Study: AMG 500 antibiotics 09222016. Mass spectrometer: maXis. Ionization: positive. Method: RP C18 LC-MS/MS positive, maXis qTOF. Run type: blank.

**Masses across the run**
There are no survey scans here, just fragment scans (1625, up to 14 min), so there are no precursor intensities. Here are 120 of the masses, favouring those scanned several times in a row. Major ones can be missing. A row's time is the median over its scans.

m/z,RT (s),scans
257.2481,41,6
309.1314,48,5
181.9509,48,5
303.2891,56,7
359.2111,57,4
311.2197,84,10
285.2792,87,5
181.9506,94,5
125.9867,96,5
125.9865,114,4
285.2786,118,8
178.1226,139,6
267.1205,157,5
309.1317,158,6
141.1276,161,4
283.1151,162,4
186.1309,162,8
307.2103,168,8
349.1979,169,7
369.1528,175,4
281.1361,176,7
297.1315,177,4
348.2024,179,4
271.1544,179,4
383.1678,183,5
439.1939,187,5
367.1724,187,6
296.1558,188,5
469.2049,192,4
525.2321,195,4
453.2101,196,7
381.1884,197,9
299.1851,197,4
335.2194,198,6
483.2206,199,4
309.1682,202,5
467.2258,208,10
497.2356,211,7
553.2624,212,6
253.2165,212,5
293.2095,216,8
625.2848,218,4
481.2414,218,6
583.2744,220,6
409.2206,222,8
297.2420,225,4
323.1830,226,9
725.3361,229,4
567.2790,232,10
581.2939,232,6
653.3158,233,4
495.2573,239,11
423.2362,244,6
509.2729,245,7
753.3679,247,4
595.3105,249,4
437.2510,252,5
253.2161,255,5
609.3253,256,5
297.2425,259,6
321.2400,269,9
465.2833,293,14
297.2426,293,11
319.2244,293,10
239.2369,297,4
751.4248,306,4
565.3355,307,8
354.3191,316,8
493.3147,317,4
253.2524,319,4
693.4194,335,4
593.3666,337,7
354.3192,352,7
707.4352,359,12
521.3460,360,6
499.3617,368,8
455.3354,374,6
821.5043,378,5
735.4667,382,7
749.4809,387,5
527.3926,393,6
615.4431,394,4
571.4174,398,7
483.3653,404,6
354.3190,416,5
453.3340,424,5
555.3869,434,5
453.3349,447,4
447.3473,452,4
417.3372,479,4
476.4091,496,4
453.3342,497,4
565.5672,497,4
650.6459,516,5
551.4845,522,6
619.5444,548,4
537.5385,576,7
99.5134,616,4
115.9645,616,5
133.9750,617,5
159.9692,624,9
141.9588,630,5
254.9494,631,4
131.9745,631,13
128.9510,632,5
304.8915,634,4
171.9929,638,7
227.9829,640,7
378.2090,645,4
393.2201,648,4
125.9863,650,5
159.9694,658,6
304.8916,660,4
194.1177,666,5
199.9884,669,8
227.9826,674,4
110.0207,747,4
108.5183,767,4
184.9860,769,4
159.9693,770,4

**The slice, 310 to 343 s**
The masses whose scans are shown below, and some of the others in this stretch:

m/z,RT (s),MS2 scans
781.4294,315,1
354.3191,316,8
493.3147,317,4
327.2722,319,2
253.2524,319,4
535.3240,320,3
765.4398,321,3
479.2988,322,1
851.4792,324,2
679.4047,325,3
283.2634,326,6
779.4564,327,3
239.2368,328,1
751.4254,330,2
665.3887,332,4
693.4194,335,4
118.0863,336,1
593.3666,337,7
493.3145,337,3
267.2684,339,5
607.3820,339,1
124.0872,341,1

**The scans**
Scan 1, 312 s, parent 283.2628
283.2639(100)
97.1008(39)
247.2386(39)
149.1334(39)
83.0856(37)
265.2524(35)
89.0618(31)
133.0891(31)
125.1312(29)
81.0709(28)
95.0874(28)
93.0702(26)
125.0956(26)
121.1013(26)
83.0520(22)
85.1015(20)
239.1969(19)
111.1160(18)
Ion formula C18H35O2+; adduct and structure open.

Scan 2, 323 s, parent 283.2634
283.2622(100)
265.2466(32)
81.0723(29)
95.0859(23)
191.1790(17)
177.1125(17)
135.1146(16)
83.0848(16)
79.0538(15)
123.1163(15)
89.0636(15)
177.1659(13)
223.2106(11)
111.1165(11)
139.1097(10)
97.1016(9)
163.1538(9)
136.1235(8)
Tentative composition C18H35O2+.

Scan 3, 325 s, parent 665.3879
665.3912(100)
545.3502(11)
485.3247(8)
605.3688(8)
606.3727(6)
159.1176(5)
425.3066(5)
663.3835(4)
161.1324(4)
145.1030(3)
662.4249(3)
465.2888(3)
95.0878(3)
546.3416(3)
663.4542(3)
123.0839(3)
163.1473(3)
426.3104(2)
Tentative composition C36H57O11+.
Annotated peaks: 665.3912: C36H57O11+ precursor; 606.3727: C34H54O9+•; 605.3688: C34H53O9+ (C2H4O2 lost); 546.3416: C28H50O10+•; 545.3502: C32H49O7+; 485.3247: C30H45O5+; 426.3104: C28H42O3+•; 425.3066: C28H41O3+; 163.1473: C12H19+; 161.1324: C12H17+; 159.1176: C12H15+
Ranked candidates for C36H56O11 [M+H]+: 0.05 CC(=O)OC1CC2C(=O)OCC3C(CCC4(C)C(C(C)C(OC(C)=O)C(OC(C)=O)C(C)C(C)(C)O)CCC34)C2(C)CC1OC(C)=O; 0.05 CC(=O)OC1CC2C(=O)OCC3C(CCC4(C)C(C(C)C(OC(C)=O)C(OC(C)=O)C(C)C(C)C)CCC34O)C2(C)CC1OC(C)=O; 0.90 none of these

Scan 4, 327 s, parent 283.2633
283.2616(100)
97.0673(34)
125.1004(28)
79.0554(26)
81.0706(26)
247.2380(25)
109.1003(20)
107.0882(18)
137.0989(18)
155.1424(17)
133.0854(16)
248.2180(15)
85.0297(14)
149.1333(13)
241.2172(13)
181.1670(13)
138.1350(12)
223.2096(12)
Ion formula C18H35O2+; adduct and structure open.

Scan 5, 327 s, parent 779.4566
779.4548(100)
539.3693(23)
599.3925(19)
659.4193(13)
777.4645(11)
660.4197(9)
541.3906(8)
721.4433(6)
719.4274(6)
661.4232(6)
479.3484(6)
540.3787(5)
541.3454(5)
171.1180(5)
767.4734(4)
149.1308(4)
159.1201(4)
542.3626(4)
Mass differences fit C6H12O6 to 599.3925.

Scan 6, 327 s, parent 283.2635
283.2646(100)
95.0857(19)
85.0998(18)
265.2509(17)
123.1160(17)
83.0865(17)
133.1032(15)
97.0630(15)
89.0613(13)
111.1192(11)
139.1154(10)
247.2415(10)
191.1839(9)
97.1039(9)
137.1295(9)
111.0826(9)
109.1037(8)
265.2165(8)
Ion formula C18H35O2+; adduct and structure open.

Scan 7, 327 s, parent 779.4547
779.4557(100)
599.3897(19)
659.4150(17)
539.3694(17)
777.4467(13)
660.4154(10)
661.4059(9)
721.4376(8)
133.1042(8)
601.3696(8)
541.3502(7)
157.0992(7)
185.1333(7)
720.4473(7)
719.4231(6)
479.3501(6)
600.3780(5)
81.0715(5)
Tentative composition C40H68NaO13+.
Annotated peaks: 779.4557: C40H68NaO13+ precursor; 720.4473: C40H64O11+•; 601.3696: C33H54NaO8+; 599.3897: C34H56NaO7+; 541.3502: C31H50NaO6+; 539.3694: C32H52NaO5+; 479.3501: C30H48NaO3+; 185.1333: C14H17+

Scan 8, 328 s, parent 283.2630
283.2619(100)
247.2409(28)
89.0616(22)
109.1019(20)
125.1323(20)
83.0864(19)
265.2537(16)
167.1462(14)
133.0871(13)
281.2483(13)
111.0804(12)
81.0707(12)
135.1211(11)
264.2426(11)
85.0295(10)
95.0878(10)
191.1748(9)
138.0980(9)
Ion formula C18H35O2+; adduct and structure open.

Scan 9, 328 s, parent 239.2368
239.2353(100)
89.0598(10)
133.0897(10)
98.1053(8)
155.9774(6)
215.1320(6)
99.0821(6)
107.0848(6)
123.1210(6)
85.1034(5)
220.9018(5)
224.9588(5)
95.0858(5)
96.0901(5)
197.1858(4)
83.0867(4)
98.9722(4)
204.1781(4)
Tentative composition C16H31O+.

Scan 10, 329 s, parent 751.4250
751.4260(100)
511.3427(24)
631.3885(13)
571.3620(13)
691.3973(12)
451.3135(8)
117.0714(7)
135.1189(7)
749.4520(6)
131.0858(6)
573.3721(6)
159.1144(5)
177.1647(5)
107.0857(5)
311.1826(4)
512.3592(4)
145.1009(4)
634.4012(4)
Mass differences fit C6H12O6 to 571.3620. Small ions: 145.1009 C11H13+, 131.0858 C10H11+, 107.0857 C8H11+.

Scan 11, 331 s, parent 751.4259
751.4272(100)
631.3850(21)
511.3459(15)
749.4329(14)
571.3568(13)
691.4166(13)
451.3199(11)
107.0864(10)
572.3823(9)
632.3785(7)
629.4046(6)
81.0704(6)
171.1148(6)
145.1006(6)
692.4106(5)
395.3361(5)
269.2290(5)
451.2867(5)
Tentative composition C40H63O13+.

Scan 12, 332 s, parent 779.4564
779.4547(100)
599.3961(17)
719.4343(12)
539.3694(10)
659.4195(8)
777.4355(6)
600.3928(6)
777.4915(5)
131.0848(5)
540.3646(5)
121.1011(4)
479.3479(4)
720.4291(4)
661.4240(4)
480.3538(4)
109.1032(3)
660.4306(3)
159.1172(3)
Mass differences fit C2H4O2 to 719.4343, C6H12O6 to 599.3961. Small ions: 159.1172 C12H15+, 131.0848 C10H11+, 121.1011 C9H13+.

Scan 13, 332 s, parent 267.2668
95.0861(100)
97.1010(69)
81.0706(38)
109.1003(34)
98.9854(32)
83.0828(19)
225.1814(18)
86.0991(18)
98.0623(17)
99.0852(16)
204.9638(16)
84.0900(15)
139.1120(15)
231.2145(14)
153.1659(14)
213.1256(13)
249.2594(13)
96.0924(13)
Tentative composition C18H35O+.
Annotated peaks: 139.1120: C9H15O+; 109.1003: C8H13+; 97.1010: C7H13+; 95.0861: C7H11+; 81.0706: C6H9+

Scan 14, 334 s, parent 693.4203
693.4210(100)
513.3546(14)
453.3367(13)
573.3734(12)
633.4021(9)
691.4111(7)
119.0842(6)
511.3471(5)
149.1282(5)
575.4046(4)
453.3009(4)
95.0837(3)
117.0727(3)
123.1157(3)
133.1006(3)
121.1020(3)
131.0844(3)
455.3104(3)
Mass differences fit C6H12O6 to 513.3546. Small ions: 149.1282 C6H17N2O2+, 133.1006 C10H13+, 121.1020 C9H13+.

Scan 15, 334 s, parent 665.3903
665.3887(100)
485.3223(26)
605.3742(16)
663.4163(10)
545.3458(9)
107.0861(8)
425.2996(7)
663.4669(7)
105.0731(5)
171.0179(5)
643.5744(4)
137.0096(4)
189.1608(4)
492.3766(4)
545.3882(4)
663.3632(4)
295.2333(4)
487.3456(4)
Small ions: 107.0861 C8H11+.

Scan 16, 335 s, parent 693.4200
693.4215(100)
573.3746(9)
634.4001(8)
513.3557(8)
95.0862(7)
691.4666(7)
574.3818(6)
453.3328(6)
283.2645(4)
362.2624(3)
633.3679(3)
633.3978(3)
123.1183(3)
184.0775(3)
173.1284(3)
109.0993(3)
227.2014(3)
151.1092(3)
Mass differences fit C2H4O2 to 633.3978, C6H12O6 to 513.3557. Small ions: 95.0862 C7H11+.

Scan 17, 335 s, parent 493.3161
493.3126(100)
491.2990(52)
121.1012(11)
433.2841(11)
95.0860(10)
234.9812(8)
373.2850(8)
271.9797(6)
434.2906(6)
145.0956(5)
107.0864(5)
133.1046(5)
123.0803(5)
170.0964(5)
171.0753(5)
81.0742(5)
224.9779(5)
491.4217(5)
Small ions: 170.0964 C12H12N+, 121.1012 C9H13+, 107.0864 C8H11+, 95.0860 C7H11+.

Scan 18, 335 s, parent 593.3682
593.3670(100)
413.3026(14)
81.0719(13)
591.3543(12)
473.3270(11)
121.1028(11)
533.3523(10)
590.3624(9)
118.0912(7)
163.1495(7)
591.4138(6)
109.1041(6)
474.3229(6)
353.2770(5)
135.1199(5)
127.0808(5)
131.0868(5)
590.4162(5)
Mass differences fit C6H12O6 to 413.3026.

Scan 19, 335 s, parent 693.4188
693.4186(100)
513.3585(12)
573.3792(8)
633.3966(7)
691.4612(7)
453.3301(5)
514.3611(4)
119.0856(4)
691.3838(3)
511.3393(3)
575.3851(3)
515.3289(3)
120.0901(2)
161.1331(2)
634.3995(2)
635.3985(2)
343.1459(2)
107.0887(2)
Mass differences fit C2H4O2 to 633.3966. Small ions: 161.1331 C12H17+, 119.0856 C9H11+.

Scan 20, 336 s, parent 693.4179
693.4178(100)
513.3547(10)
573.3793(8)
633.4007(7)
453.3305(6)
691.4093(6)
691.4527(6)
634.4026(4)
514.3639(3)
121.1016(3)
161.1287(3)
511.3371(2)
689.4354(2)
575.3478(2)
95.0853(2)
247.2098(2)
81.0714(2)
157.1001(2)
Tentative composition C36H62NaO11+.

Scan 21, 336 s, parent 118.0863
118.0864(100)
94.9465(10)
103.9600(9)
Tentative composition C5H12NO2+.

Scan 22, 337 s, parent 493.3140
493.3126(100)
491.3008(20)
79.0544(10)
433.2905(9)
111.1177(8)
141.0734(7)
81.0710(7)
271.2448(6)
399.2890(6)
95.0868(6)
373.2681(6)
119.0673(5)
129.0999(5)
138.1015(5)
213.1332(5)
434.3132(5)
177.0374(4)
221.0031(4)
Tentative composition C26H46NaO7+.

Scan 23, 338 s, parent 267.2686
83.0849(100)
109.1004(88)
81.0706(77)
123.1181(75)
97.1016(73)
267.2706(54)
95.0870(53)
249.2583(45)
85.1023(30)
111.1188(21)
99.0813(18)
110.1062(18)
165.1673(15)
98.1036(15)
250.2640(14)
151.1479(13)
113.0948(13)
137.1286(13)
Mass differences fit H2O to 249.2583. Ranked ion formulas (unconfirmed): C18H35O+, score 0.94. Assuming C18H35O+: fragment formulas: 249.2583 C18H33+, 151.1479 C11H19+, 109.1004 C8H13+, 99.0813 C6H11O+, 97.1016 C7H13+, 83.0849 C6H11+, 81.0706 C6H9+.

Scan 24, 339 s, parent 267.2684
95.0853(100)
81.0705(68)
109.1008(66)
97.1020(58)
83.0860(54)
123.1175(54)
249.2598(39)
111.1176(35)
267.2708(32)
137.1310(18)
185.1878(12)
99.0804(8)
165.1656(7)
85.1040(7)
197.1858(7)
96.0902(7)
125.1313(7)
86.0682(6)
Ion formula C18H35O+; adduct and structure open.
Annotated peaks: 267.2708: C18H35O+ precursor; 123.1175: C9H15+; 111.1176: C8H15+; 109.1008: C8H13+; 99.0804: C6H11O+; 97.1020: C7H13+; 95.0853: C7H11+; 83.0860: C6H11+; 81.0705: C6H9+

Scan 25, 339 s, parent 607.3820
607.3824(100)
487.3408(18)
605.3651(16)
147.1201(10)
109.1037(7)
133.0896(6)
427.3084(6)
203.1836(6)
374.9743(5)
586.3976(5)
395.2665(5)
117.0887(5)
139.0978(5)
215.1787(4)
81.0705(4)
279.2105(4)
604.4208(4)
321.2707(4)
Small ions: 81.0705 C6H9+.

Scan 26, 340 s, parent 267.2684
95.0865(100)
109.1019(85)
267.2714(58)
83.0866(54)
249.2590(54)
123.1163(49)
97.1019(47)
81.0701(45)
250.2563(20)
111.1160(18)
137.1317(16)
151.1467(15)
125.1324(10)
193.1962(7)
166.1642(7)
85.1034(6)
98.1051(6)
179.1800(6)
Small ions: 137.1317 C10H17+, 125.1324 C9H17+, 123.1163 C9H15+, 111.1160 C8H15+, 109.1019 C8H13+, 97.1019 C7H13+, 81.0701 C6H9+.

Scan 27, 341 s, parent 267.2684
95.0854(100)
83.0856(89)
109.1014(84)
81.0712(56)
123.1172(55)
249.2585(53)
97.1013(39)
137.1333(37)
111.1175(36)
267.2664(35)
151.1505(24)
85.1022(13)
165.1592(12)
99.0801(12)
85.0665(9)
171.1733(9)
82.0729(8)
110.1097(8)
Ion formula C18H35O+; adduct and structure open.
Annotated peaks: 267.2664: C18H35O+ precursor; 249.2585: C18H33+ (H2O lost); 171.1733: C11H23O+ (C7H12 lost); 137.1333: C10H17+; 123.1172: C9H15+; 111.1175: C8H15+; 109.1014: C8H13+; 99.0801: C6H11O+; 97.1013: C7H13+; 95.0854: C7H11+; 83.0856: C6H11+

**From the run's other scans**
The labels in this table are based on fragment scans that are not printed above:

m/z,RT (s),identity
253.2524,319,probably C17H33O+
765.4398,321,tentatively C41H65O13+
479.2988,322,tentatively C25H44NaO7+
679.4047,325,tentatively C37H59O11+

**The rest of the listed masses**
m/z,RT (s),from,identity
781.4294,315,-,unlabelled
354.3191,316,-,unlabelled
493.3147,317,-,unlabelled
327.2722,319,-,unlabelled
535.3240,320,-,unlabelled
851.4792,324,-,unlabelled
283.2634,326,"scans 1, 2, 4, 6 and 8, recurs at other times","probably C18H35O2+ (perhaps background, or a peak's tail)"
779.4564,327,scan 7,tentatively C40H68NaO13+
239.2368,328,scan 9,tentatively C16H31O+
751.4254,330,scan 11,tentatively C40H63O13+
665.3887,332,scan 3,tentatively C36H57O11+
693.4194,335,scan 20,tentatively C36H62NaO11+
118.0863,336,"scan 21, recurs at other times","tentatively C5H12NO2+ (perhaps background, or a peak's tail)"
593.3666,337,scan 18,unlabelled
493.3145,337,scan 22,tentatively C26H46NaO7+
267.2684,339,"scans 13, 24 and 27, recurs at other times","tentatively C18H35O+ (perhaps background, or a peak's tail)"
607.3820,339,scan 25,unlabelled
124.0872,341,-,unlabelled